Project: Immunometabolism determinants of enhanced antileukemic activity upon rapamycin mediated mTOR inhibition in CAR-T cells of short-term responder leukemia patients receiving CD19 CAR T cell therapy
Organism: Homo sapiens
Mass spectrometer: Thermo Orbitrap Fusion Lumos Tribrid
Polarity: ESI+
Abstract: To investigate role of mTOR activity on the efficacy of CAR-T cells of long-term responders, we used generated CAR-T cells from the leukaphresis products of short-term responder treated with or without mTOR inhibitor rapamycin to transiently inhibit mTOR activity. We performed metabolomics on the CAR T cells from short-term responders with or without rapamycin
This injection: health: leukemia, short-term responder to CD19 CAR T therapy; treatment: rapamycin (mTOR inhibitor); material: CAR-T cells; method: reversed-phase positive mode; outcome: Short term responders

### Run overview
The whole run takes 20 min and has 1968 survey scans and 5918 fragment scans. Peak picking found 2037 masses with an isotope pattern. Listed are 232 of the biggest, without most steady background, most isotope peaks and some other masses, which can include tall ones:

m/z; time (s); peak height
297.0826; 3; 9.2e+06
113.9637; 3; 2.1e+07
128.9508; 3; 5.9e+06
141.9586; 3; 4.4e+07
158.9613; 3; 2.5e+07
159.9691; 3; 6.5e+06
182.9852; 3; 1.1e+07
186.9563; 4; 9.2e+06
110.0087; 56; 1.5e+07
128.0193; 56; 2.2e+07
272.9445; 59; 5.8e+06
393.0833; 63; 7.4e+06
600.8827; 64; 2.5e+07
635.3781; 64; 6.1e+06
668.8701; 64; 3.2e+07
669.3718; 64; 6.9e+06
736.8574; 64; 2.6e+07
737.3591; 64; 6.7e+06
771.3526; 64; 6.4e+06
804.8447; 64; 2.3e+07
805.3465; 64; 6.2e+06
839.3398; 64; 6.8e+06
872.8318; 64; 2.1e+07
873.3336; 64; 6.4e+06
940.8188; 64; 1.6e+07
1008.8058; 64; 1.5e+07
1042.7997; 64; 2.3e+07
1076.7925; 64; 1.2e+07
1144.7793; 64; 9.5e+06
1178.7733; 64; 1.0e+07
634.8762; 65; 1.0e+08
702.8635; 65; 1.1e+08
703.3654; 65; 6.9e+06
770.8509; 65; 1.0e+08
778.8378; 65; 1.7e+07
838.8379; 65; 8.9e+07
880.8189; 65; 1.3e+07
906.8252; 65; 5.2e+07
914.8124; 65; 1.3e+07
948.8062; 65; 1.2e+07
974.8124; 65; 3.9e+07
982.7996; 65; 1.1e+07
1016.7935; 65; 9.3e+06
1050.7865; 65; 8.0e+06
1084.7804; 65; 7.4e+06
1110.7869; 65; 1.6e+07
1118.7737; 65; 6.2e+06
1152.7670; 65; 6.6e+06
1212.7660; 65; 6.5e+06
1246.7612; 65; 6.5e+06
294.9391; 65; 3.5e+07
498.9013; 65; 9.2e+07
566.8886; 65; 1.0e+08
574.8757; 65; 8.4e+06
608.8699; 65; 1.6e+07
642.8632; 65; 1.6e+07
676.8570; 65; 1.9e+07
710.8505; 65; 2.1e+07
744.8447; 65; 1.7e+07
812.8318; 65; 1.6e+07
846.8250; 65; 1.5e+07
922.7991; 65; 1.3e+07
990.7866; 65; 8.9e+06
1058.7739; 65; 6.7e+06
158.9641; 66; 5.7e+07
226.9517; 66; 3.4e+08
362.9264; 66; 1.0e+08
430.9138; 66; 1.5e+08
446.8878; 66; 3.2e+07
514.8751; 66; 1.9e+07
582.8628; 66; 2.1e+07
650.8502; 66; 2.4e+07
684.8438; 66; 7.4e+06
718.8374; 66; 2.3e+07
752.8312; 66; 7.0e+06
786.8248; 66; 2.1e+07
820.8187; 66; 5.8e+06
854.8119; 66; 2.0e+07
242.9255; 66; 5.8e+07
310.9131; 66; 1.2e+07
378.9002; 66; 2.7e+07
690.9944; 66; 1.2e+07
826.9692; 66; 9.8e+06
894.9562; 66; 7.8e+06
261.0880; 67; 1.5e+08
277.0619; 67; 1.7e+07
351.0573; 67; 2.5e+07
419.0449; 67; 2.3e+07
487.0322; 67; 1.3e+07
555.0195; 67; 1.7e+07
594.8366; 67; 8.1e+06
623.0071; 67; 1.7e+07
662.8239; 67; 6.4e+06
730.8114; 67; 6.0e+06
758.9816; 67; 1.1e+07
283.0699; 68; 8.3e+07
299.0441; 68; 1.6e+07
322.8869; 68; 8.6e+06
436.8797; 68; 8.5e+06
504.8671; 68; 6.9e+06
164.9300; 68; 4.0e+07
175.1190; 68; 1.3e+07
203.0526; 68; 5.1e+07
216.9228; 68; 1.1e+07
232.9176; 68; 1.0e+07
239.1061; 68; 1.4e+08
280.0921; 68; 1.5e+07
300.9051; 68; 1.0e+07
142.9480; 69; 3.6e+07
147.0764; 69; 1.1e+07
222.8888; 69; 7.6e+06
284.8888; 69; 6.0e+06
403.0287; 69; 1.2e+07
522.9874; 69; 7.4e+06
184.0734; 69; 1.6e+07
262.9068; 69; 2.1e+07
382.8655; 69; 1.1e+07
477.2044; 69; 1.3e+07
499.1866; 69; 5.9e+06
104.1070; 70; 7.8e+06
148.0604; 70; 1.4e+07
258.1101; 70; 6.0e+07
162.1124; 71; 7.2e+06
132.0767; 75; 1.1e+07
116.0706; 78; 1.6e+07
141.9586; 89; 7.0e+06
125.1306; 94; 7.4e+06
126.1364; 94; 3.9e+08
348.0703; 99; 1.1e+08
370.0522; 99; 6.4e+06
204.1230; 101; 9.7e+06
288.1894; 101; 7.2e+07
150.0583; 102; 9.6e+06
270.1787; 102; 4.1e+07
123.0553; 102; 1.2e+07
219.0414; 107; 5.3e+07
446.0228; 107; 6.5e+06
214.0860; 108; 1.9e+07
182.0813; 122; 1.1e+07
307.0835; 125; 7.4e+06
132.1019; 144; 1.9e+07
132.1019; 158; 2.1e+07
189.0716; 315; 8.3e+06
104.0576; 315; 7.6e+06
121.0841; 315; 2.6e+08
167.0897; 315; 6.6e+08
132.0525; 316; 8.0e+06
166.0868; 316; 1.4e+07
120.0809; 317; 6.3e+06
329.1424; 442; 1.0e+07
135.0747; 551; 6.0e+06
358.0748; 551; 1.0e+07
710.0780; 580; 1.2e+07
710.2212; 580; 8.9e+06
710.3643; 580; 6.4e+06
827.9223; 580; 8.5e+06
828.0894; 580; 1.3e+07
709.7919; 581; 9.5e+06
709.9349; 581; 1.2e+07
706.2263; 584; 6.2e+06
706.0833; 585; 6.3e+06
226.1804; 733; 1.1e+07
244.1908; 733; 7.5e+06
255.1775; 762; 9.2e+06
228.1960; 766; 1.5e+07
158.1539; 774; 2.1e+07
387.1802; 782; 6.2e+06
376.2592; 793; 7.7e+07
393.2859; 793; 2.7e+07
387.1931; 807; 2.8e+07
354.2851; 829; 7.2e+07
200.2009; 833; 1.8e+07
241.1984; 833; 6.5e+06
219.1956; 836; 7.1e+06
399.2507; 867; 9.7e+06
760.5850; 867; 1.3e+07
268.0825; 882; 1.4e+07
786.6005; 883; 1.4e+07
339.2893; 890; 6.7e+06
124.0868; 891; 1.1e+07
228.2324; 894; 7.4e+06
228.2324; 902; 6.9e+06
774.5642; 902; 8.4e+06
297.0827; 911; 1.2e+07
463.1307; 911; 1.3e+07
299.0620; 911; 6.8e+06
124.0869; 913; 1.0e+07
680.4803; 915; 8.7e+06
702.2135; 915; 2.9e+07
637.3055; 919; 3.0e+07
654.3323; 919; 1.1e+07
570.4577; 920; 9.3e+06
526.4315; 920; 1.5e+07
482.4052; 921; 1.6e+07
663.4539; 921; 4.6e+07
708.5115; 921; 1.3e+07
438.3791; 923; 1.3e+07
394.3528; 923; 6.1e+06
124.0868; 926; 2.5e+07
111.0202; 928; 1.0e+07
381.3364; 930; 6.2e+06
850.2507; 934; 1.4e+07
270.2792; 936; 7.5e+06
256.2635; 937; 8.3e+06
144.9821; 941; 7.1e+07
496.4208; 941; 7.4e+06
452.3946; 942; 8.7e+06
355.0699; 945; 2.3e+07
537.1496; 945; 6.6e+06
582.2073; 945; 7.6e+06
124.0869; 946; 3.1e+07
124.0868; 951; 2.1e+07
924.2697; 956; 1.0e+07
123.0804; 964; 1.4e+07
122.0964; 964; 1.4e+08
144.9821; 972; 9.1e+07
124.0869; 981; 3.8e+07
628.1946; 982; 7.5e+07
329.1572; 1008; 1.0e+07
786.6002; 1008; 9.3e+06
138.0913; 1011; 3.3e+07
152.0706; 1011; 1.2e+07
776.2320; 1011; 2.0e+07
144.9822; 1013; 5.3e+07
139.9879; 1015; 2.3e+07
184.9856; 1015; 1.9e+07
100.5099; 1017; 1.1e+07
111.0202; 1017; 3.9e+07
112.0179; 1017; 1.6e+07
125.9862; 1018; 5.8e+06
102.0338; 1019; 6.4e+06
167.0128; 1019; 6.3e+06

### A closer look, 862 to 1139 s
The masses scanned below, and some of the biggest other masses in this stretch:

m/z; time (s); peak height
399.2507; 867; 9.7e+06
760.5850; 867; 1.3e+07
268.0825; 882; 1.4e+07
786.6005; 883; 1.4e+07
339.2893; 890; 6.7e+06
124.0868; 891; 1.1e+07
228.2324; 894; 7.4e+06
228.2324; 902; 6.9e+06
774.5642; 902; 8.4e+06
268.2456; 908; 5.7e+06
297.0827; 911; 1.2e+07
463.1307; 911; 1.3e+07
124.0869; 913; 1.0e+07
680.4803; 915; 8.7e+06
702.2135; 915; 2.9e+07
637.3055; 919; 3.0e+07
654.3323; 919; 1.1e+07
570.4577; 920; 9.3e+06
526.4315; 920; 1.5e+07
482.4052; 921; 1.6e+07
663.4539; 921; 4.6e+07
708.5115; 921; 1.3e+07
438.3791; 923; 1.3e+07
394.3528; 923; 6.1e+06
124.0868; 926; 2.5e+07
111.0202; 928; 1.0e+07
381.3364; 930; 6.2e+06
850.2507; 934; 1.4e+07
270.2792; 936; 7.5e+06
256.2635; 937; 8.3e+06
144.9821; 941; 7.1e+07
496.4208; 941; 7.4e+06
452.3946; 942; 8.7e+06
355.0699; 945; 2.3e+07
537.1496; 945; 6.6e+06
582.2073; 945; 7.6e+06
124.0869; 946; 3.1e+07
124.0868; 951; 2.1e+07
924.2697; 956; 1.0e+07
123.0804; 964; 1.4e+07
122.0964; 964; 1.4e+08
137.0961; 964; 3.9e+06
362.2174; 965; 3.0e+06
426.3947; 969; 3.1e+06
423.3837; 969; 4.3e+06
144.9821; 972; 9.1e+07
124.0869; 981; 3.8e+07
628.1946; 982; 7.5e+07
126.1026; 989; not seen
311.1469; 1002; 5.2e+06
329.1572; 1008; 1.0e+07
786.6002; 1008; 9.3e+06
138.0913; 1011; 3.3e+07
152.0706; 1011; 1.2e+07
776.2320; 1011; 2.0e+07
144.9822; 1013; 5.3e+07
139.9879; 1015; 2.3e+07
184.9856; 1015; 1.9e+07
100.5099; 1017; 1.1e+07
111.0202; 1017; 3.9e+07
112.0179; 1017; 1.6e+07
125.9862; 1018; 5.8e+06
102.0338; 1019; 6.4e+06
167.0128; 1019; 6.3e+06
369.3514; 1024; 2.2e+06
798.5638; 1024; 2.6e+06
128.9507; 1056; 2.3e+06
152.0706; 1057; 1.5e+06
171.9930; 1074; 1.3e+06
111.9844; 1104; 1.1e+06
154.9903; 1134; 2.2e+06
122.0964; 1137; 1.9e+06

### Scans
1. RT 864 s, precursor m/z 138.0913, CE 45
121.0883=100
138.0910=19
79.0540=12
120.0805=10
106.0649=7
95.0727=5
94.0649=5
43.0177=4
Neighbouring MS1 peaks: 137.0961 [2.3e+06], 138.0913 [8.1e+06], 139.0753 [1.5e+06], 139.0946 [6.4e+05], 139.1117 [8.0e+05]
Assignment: The ion is C8H12NO+. Confidence 1.00.
Annotated peaks:
- 79.0540 = C6H7+ loss of C2H5NO
- 94.0649 = C6H8N+ loss of C2H4O
- 106.0649 = C7H8N+ loss of CH4O
- 120.0805 = C8H10N+ loss of H2O
- 121.0883 = C8H11N+•
- 138.0910 = precursor
Ranked candidates:
- 0.17 2,4,6-Trimethylpyridine 1-oxide, Cc1cc(C)[n+]([O-])c(C)c1 as [M+H]+
- 0.06 1-hydroxy-2,3,6-trimethylpyridin-1-ium, Cc1ccc(C)[n+](O)c1C as [M]+
- 0.77 other

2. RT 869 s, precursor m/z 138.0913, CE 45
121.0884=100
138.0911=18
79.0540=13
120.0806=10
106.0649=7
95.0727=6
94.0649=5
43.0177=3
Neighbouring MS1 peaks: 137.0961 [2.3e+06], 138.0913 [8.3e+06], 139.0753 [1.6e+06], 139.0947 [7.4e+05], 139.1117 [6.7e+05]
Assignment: The ion is C8H12NO+. Confidence 1.00.
Annotated peaks:
- 79.0540 = C6H7+ loss of C2H5NO
- 94.0649 = C6H8N+ loss of C2H4O
- 106.0649 = C7H8N+ loss of CH4O
- 120.0806 = C8H10N+ loss of H2O
- 121.0884 = C8H11N+•
- 138.0911 = precursor

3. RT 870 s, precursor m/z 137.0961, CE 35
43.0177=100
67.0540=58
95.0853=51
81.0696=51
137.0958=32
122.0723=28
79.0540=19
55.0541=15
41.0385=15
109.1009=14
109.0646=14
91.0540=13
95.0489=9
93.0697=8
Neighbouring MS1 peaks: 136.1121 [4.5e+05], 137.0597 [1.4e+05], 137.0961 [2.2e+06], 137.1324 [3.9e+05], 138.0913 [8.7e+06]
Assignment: The ion is C9H13O+. Confidence 1.00.
Annotated peaks:
- 41.0385 = C3H5+ loss of C6H8O
- 43.0177 = C2H3O+ loss of C7H10
- 55.0541 = C4H7+ loss of C5H6O
- 67.0540 = C5H7+ loss of C4H6O
- 79.0540 = C6H7+ loss of C3H6O
- 81.0696 = C6H9+ loss of C3H4O
- 91.0540 = C7H7+ loss of C2H6O
- 93.0697 = C7H9+ loss of C2H4O
- 95.0489 = C6H7O+ loss of C3H6
- 95.0853 = C7H11+ loss of C2H2O
- 109.0646 = C7H9O+ loss of C2H4
- 109.1009 = C8H13+ loss of CO
- 122.0723 = C8H10O+•
- 137.0958 = precursor

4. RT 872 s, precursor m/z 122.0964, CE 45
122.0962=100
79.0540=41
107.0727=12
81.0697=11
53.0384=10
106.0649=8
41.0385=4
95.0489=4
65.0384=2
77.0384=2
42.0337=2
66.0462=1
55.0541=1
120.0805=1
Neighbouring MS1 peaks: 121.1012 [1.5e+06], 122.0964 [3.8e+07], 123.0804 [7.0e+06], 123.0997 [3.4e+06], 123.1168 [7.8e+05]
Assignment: Likely formula C8H11N ([M+H]+, ion C8H12N+). Confidence 0.98.
Annotated peaks:
- 41.0385 = C3H5+ loss of C5H7N
- 42.0337 = C2H4N+ loss of C6H8
- 53.0384 = C4H5+ loss of C4H7N
- 65.0384 = C5H5+ loss of C3H7N
- 77.0384 = C6H5+ loss of C2H7N
- 79.0540 = C6H7+ loss of C2H5N
- 81.0697 = C6H9+ loss of C2H3N
- 106.0649 = C7H8N+ loss of CH4
- 107.0727 = C7H9N+•
- 122.0962 = precursor
Ranked candidates for C8H11N [M+H]+:
- 0.48 2,4,6-Trimethylpyridine, Cc1cc(C)nc(C)c1
- 0.06 2,3,6-trimethylpyridine, Cc1ccc(C)c(C)n1
- 0.46 other

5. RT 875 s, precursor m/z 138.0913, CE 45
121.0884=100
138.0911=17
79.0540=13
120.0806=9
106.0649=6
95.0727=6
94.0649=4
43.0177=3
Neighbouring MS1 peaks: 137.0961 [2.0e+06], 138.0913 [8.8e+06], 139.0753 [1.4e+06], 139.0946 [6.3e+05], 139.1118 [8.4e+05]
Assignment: The ion is C8H12NO+. Confidence 1.00.
Annotated peaks:
- 79.0540 = C6H7+ loss of C2H5NO
- 106.0649 = C7H8N+ loss of CH4O
- 120.0806 = C8H10N+ loss of H2O
- 121.0884 = C8H11N+•
- 138.0911 = precursor
Ranked candidates:
- 0.17 2,4,6-Trimethylpyridine 1-oxide, Cc1cc(C)[n+]([O-])c(C)c1 as [M+H]+
- 0.06 1-hydroxy-2,3,6-trimethylpyridin-1-ium, Cc1ccc(C)[n+](O)c1C as [M]+
- 0.77 other

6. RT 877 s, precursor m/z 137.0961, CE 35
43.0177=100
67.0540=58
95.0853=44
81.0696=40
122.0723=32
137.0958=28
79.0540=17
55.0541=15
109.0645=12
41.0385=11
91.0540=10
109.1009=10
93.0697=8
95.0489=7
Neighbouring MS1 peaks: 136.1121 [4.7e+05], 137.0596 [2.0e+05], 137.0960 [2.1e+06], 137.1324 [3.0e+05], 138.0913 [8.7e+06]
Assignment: The ion is C9H13O+. Confidence 1.00.
Annotated peaks:
- 41.0385 = C3H5+ loss of C6H8O
- 43.0177 = C2H3O+ loss of C7H10
- 55.0541 = C4H7+ loss of C5H6O
- 67.0540 = C5H7+ loss of C4H6O
- 79.0540 = C6H7+ loss of C3H6O
- 81.0696 = C6H9+ loss of C3H4O
- 91.0540 = C7H7+ loss of C2H6O
- 93.0697 = C7H9+ loss of C2H4O
- 95.0489 = C6H7O+ loss of C3H6
- 95.0853 = C7H11+ loss of C2H2O
- 109.0645 = C7H9O+ loss of C2H4
- 109.1009 = C8H13+ loss of CO
- 122.0723 = C8H10O+•
- 137.0958 = precursor

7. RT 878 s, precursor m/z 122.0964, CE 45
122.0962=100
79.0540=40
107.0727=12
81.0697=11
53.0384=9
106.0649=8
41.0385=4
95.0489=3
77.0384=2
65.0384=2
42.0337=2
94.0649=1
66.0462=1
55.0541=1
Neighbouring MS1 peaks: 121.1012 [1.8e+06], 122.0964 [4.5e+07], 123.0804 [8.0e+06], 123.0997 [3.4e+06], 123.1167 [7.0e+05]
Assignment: Likely formula C8H11N ([M+H]+, ion C8H12N+). Confidence 0.98.
Annotated peaks:
- 41.0385 = C3H5+ loss of C5H7N
- 42.0337 = C2H4N+ loss of C6H8
- 53.0384 = C4H5+ loss of C4H7N
- 65.0384 = C5H5+ loss of C3H7N
- 77.0384 = C6H5+ loss of C2H7N
- 79.0540 = C6H7+ loss of C2H5N
- 81.0697 = C6H9+ loss of C2H3N
- 106.0649 = C7H8N+ loss of CH4
- 107.0727 = C7H9N+•
- 122.0962 = precursor
Ranked candidates for C8H11N [M+H]+:
- 0.48 2,4,6-Trimethylpyridine, Cc1cc(C)nc(C)c1
- 0.06 2,3,6-trimethylpyridine, Cc1ccc(C)c(C)n1
- 0.46 other

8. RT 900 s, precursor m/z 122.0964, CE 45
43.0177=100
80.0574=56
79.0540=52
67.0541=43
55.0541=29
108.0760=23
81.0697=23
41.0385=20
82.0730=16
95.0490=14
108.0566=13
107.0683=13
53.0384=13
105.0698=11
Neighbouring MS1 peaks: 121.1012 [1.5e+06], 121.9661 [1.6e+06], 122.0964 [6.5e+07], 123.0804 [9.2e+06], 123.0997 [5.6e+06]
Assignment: Tentative composition C8H12N+. Some main peaks are unassigned, so the spectrum may be mixed.

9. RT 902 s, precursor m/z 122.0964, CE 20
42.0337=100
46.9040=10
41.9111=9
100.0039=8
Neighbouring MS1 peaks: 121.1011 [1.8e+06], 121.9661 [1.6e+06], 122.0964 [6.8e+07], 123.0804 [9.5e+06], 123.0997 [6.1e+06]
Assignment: The ion is C8H12N+. A better scan would help confirm this. Confidence 0.95.
Annotated peaks:
- 42.0337 = C2H4N+ loss of C6H8
Ranked candidates for C8H11N [M+H]+:
- 0.24 3,5-Xylidine, Cc1cc(C)cc(N)c1
- 0.03 N,N-Dimethylaniline, CN(C)c1ccccc1
- 0.73 other

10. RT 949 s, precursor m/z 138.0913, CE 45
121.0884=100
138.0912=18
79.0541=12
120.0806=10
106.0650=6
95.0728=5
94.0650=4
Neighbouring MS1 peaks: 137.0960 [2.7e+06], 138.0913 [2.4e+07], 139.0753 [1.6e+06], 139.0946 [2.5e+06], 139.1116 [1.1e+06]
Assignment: The ion is C8H12NO+. Confidence 1.00.
Annotated peaks:
- 79.0541 = C6H7+ loss of C2H5NO
- 94.0650 = C6H8N+ loss of C2H4O
- 106.0650 = C7H8N+ loss of CH4O
- 120.0806 = C8H10N+ loss of H2O
- 121.0884 = C8H11N+•
- 138.0912 = precursor
Ranked candidates:
- 0.17 2,4,6-Trimethylpyridine 1-oxide, Cc1cc(C)[n+]([O-])c(C)c1 as [M+H]+
- 0.06 1-hydroxy-2,3,6-trimethylpyridin-1-ium, Cc1ccc(C)[n+](O)c1C as [M]+
- 0.77 other

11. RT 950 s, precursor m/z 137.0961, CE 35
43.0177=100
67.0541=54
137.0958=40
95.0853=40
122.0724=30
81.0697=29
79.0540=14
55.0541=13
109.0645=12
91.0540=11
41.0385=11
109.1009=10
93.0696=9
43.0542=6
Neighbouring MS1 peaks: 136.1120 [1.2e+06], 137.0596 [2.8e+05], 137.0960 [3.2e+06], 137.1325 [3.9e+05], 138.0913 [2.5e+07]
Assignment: The ion is C9H13O+. Confidence 1.00.
Annotated peaks:
- 41.0385 = C3H5+ loss of C6H8O
- 43.0177 = C2H3O+ loss of C7H10
- 43.0542 = C3H7+ loss of C6H6O
- 55.0541 = C4H7+ loss of C5H6O
- 67.0541 = C5H7+ loss of C4H6O
- 79.0540 = C6H7+ loss of C3H6O
- 81.0697 = C6H9+ loss of C3H4O
- 91.0540 = C7H7+ loss of C2H6O
- 93.0696 = C7H9+ loss of C2H4O
- 95.0853 = C7H11+ loss of C2H2O
- 109.0645 = C7H9O+ loss of C2H4
- 109.1009 = C8H13+ loss of CO
- 122.0724 = C8H10O+•
- 137.0958 = precursor

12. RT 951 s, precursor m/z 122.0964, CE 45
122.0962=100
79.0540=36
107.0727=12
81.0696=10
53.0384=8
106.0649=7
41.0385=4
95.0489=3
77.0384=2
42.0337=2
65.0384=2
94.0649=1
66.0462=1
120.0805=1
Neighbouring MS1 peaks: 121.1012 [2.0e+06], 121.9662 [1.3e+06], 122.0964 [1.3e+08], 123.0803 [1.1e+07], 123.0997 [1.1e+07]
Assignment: Likely formula C8H11N ([M+H]+, ion C8H12N+). Confidence 0.98.
Annotated peaks:
- 41.0385 = C3H5+ loss of C5H7N
- 42.0337 = C2H4N+ loss of C6H8
- 53.0384 = C4H5+ loss of C4H7N
- 65.0384 = C5H5+ loss of C3H7N
- 77.0384 = C6H5+ loss of C2H7N
- 79.0540 = C6H7+ loss of C2H5N
- 81.0696 = C6H9+ loss of C2H3N
- 106.0649 = C7H8N+ loss of CH4
- 107.0727 = C7H9N+•
- 122.0962 = precursor
Ranked candidates for C8H11N [M+H]+:
- 0.48 2,4,6-Trimethylpyridine, Cc1cc(C)nc(C)c1
- 0.06 2,3,6-trimethylpyridine, Cc1ccc(C)c(C)n1
- 0.46 other

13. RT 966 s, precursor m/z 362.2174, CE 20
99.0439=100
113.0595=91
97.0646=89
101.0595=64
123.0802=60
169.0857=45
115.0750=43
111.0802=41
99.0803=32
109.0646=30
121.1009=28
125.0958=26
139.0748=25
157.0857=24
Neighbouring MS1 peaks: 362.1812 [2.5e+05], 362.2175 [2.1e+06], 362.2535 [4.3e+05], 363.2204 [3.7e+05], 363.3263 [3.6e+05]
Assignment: The ion is C17H32NO7+. Confidence 0.98.
Annotated peaks:
- 97.0646 = C6H9O+
- 99.0439 = C5H7O2+
- 99.0803 = C6H11O+
- 101.0595 = C5H9O2+
- 109.0646 = C7H9O+
- 111.0802 = C7H11O+
- 113.0595 = C6H9O2+
- 115.0750 = C6H11O2+
- 121.1009 = C9H13+
- 123.0802 = C8H11O+
- 125.0958 = C8H13O+
- 139.0748 = C8H11O2+
- 157.0857 = C8H13O3+
- 169.0857 = C9H13O3+ loss of C8H19NO4

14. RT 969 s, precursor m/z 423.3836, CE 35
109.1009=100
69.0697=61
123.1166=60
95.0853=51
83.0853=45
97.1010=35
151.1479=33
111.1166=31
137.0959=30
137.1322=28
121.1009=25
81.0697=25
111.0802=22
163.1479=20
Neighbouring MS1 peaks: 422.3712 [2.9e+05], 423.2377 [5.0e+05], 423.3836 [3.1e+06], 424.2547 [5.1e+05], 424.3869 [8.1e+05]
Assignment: The ion is C27H51O3+. Confidence 0.93.
Annotated peaks:
- 69.0697 = C5H9+
- 81.0697 = C6H9+
- 83.0853 = C6H11+
- 95.0853 = C7H11+
- 97.1010 = C7H13+
- 109.1009 = C8H13+
- 111.0802 = C7H11O+
- 111.1166 = C8H15+
- 121.1009 = C9H13+
- 123.1166 = C9H15+
- 137.0959 = C9H13O+
- 137.1322 = C10H17+
- 151.1479 = C11H19+
- 163.1479 = C12H19+

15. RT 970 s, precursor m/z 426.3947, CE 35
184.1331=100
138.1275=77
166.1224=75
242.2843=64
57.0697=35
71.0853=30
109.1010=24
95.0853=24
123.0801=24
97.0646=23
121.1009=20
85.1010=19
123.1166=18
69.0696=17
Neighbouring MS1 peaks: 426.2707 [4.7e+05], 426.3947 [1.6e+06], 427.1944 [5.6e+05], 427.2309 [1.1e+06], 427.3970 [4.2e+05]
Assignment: Likely formula C26H51NO3 ([M+H]+, ion C26H52NO3+). Confidence 0.95.
Annotated peaks:
- 57.0697 = C4H9+
- 69.0696 = C5H9+
- 71.0853 = C5H11+
- 85.1010 = C6H13+
- 95.0853 = C7H11+
- 97.0646 = C6H9O+
- 109.1010 = C8H13+
- 121.1009 = C9H13+
- 123.0801 = C8H11O+
- 123.1166 = C9H15+
- 138.1275 = C9H16N+
- 166.1224 = C10H16NO+
- 184.1331 = C10H18NO2+
- 242.2843 = C16H36N+ loss of C10H16O3
Ranked candidates for C26H51NO3 [M+H]+:
- 0.18 CCCCCCCCCCCCCCCCNC(=O)CCCCCCCCC(=O)O (in silico)
- 0.82 other

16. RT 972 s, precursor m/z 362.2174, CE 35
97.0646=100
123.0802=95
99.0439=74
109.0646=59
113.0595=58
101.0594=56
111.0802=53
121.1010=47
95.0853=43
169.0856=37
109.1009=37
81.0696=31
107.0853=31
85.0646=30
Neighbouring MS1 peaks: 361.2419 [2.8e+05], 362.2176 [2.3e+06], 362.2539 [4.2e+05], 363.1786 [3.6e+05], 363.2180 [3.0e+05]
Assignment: The ion is C17H32NO7+. Confidence 0.98.
Annotated peaks:
- 81.0696 = C6H9+
- 85.0646 = C5H9O+
- 95.0853 = C7H11+
- 97.0646 = C6H9O+
- 99.0439 = C5H7O2+
- 101.0594 = C5H9O2+
- 107.0853 = C8H11+
- 109.0646 = C7H9O+
- 109.1009 = C8H13+
- 111.0802 = C7H11O+
- 113.0595 = C6H9O2+
- 121.1010 = C9H13+
- 123.0802 = C8H11O+
- 169.0856 = C9H13O3+ loss of C8H19NO4

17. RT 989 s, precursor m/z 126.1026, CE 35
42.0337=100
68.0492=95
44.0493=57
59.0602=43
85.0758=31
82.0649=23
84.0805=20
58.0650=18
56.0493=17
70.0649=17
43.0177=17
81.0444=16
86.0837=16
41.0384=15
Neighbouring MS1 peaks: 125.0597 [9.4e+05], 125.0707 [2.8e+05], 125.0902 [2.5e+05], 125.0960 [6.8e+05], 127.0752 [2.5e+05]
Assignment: The ion is C6H12N3+. Confidence 1.00.
Annotated peaks:
- 41.0384 = C3H5+ loss of C3H7N3
- 42.0337 = C2H4N+ loss of C4H8N2
- 44.0493 = C2H6N+ loss of C4H6N2
- 56.0493 = C3H6N+ loss of C3H6N2
- 58.0650 = C3H8N+ loss of C3H4N2
- 59.0602 = C2H7N2+ loss of C4H5N
- 68.0492 = C4H6N+ loss of C2H6N2
- 70.0649 = C4H8N+ loss of C2H4N2
- 81.0444 = C4H5N2+ loss of C2H7N
- 82.0649 = C5H8N+ loss of CH4N2
- 84.0805 = C5H10N+ loss of CH2N2
- 85.0758 = C4H9N2+ loss of C2H3N

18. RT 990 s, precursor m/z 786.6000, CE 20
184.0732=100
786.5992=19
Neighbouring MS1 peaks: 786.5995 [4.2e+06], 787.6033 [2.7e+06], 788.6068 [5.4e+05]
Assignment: The ion is C44H85NO8P+. Confidence 0.95.
Annotated peaks:
- 184.0732 = C5H15NO4P+
- 786.5992 = precursor

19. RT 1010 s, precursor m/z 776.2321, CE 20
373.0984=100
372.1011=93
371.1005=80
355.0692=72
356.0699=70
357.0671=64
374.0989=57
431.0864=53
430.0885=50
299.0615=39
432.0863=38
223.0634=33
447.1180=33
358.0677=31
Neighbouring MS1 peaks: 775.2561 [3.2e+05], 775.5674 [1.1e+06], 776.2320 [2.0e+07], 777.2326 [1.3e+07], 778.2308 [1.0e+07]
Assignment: Reads as siloxane background ion. A better scan would help confirm this. Confidence 0.93.

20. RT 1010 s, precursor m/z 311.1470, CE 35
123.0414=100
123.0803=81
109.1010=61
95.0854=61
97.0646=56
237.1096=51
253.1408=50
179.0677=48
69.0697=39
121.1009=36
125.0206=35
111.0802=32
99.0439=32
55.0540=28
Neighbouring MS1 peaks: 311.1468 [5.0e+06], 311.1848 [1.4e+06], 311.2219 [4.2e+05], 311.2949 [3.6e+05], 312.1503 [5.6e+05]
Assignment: Likely formula C14H24O6 ([M+Na]+, ion C14H24NaO6+). A better scan would help confirm this. Confidence 0.81.
Annotated peaks:
- 55.0540 = C4H7+
- 69.0697 = C5H9+
- 95.0854 = C7H11+
- 97.0646 = C6H9O+
- 99.0439 = C5H7O2+
- 109.1010 = C8H13+
- 111.0802 = C7H11O+
- 121.1009 = C9H13+ loss of C5H11NaO6
- 123.0414 = C5H8NaO2+ loss of C9H16O4
- 123.0803 = C8H11O+ loss of C6H13NaO5
- 125.0206 = C4H6NaO3+ loss of C10H18O3
- 179.0677 = C8H12NaO3+ loss of C6H12O3
- 237.1096 = C11H18NaO4+ loss of C3H6O2
- 253.1408 = C12H22NaO4+ loss of C2H2O2

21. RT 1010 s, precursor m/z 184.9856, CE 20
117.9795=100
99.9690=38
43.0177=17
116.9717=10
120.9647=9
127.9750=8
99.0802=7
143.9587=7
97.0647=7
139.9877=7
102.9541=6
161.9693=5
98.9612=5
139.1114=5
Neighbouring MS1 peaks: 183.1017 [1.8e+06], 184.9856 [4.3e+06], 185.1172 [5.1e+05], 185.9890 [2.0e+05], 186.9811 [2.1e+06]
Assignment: Reads as inorganic or metal-containing ion. A better scan would help confirm this. Confidence 0.78.

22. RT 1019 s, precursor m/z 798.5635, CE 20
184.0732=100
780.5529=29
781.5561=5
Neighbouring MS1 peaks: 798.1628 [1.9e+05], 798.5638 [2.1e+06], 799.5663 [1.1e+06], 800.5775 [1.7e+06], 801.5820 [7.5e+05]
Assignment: [M+H]+ of PC 36:4;O, C44H80NO9P. Confidence 0.94.
Annotated peaks:
- 184.0732 = C5H15NO4P+
- 780.5529 = C44H79NO8P+ loss of H2O

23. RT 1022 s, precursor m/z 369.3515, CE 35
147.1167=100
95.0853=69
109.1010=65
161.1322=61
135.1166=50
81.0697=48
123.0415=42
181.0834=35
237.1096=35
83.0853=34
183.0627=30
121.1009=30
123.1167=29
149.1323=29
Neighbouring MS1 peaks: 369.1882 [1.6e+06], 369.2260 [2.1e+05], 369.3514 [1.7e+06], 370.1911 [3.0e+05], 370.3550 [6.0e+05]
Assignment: The ion is C27H45+. Confidence 1.00.
Annotated peaks:
- 81.0697 = C6H9+
- 83.0853 = C6H11+
- 95.0853 = C7H11+
- 109.1010 = C8H13+
- 121.1009 = C9H13+
- 123.1167 = C9H15+
- 135.1166 = C10H15+
- 147.1167 = C11H15+
- 149.1323 = C11H17+
- 161.1322 = C12H17+

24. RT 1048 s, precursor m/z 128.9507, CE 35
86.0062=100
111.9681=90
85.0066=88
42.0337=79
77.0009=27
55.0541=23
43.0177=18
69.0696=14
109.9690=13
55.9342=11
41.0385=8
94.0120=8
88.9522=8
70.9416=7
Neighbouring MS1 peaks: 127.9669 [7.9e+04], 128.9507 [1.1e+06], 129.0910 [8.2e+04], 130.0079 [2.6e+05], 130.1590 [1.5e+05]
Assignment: No confident formula. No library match.

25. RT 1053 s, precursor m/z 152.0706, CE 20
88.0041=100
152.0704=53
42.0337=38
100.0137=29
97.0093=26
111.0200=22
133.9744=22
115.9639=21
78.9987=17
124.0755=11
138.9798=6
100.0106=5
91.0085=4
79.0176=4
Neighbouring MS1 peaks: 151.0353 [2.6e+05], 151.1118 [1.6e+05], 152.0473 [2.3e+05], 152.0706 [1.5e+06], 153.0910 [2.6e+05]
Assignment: Tentative composition C8H10NO2+. A better scan would help confirm this. Some main peaks are unassigned, so the spectrum may be mixed.

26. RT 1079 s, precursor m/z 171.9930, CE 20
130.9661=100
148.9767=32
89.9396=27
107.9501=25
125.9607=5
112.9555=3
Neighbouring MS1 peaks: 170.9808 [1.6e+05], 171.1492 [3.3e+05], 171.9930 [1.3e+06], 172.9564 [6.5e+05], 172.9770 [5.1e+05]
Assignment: Reads as inorganic or metal-containing ion. Confidence 0.80.

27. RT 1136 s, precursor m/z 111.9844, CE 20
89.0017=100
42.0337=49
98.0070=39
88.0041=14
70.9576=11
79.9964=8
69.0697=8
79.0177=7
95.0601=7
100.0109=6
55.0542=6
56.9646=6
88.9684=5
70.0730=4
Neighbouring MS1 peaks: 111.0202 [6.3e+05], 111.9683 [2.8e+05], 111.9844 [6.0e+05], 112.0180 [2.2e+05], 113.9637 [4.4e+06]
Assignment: No confident formula. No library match. The spectrum may be mixed.

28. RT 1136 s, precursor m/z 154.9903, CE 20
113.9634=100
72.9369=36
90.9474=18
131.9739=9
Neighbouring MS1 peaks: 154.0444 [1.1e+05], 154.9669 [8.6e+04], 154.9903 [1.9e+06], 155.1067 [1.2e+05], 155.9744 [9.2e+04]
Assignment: Reads as inorganic or metal-containing ion. Confidence 0.80.

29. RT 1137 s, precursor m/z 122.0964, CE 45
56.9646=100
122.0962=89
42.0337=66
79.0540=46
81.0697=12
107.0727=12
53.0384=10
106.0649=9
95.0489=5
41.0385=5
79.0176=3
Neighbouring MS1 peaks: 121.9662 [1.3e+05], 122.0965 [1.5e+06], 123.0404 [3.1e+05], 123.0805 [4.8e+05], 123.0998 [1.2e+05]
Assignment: The ion is C8H12N+. Confidence 1.00. Likely class: Pyridines and derivatives.
Annotated peaks:
- 41.0385 = C3H5+ loss of C5H7N
- 42.0337 = C2H4N+ loss of C6H8
- 53.0384 = C4H5+ loss of C4H7N
- 79.0540 = C6H7+ loss of C2H5N
- 81.0697 = C6H9+ loss of C2H3N
- 106.0649 = C7H8N+ loss of CH4
- 107.0727 = C7H9N+•
- 122.0962 = precursor

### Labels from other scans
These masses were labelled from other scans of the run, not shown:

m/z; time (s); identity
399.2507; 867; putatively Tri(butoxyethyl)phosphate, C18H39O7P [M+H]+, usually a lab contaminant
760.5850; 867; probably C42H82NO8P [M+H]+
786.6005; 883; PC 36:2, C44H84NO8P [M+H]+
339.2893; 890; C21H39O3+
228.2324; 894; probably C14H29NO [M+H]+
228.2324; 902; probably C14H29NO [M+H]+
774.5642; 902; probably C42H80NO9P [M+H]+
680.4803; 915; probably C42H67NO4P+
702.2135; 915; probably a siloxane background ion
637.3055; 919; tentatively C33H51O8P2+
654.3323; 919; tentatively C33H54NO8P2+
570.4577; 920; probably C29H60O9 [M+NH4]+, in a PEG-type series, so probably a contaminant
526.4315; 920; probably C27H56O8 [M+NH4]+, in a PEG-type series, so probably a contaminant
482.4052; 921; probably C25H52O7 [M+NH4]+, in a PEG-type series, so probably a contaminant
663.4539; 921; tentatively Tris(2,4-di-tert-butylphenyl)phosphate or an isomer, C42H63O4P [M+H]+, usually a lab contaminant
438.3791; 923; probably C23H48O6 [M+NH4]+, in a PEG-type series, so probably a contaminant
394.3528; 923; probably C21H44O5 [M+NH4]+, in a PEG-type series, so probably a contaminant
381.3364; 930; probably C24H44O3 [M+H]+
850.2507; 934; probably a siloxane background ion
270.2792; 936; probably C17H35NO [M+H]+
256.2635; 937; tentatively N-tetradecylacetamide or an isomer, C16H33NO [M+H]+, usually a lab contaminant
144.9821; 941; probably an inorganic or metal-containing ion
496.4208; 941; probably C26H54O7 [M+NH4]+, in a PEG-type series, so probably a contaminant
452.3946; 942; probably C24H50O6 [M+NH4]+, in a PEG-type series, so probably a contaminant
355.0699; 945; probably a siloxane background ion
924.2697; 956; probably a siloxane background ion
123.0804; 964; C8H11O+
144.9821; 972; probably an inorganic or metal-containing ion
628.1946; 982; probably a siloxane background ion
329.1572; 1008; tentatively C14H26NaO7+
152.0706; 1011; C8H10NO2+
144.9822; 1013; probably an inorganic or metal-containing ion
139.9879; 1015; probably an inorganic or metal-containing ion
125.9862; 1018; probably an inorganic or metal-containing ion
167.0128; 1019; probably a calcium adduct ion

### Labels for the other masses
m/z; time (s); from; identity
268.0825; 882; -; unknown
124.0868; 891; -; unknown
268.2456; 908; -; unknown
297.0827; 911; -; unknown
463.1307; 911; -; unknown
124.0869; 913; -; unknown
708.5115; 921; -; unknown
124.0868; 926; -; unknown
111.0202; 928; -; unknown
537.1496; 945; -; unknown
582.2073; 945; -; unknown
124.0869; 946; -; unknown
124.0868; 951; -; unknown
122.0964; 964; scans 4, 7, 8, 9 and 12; probably C8H11N [M+H]+
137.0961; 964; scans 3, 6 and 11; C9H13O+
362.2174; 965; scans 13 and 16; C17H32NO7+
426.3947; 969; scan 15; probably C26H51NO3 [M+H]+
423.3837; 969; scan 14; C27H51O3+
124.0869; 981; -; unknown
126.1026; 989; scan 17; C6H12N3+ (not in the survey scan, so doubtful)
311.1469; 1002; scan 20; probably C14H24O6 [M+Na]+
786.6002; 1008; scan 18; C44H85NO8P+
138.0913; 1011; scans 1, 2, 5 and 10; C8H12NO+
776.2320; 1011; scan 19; probably a siloxane background ion
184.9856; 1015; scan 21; probably an inorganic or metal-containing ion
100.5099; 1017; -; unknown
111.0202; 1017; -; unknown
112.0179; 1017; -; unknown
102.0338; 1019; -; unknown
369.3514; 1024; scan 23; C27H45+
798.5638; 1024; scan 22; PC 36:4;O, C44H80NO9P [M+H]+
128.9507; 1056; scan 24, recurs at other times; unknown (perhaps background, or a peak's tail)
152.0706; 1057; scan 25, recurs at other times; tentatively C8H10NO2+ (the spectrum may be mixed) (perhaps background, or a peak's tail)
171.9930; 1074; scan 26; probably an inorganic or metal-containing ion
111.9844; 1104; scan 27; unknown
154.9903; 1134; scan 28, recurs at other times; probably an inorganic or metal-containing ion (perhaps background, or a peak's tail)
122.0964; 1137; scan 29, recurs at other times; C8H12N+ (perhaps background, or a peak's tail)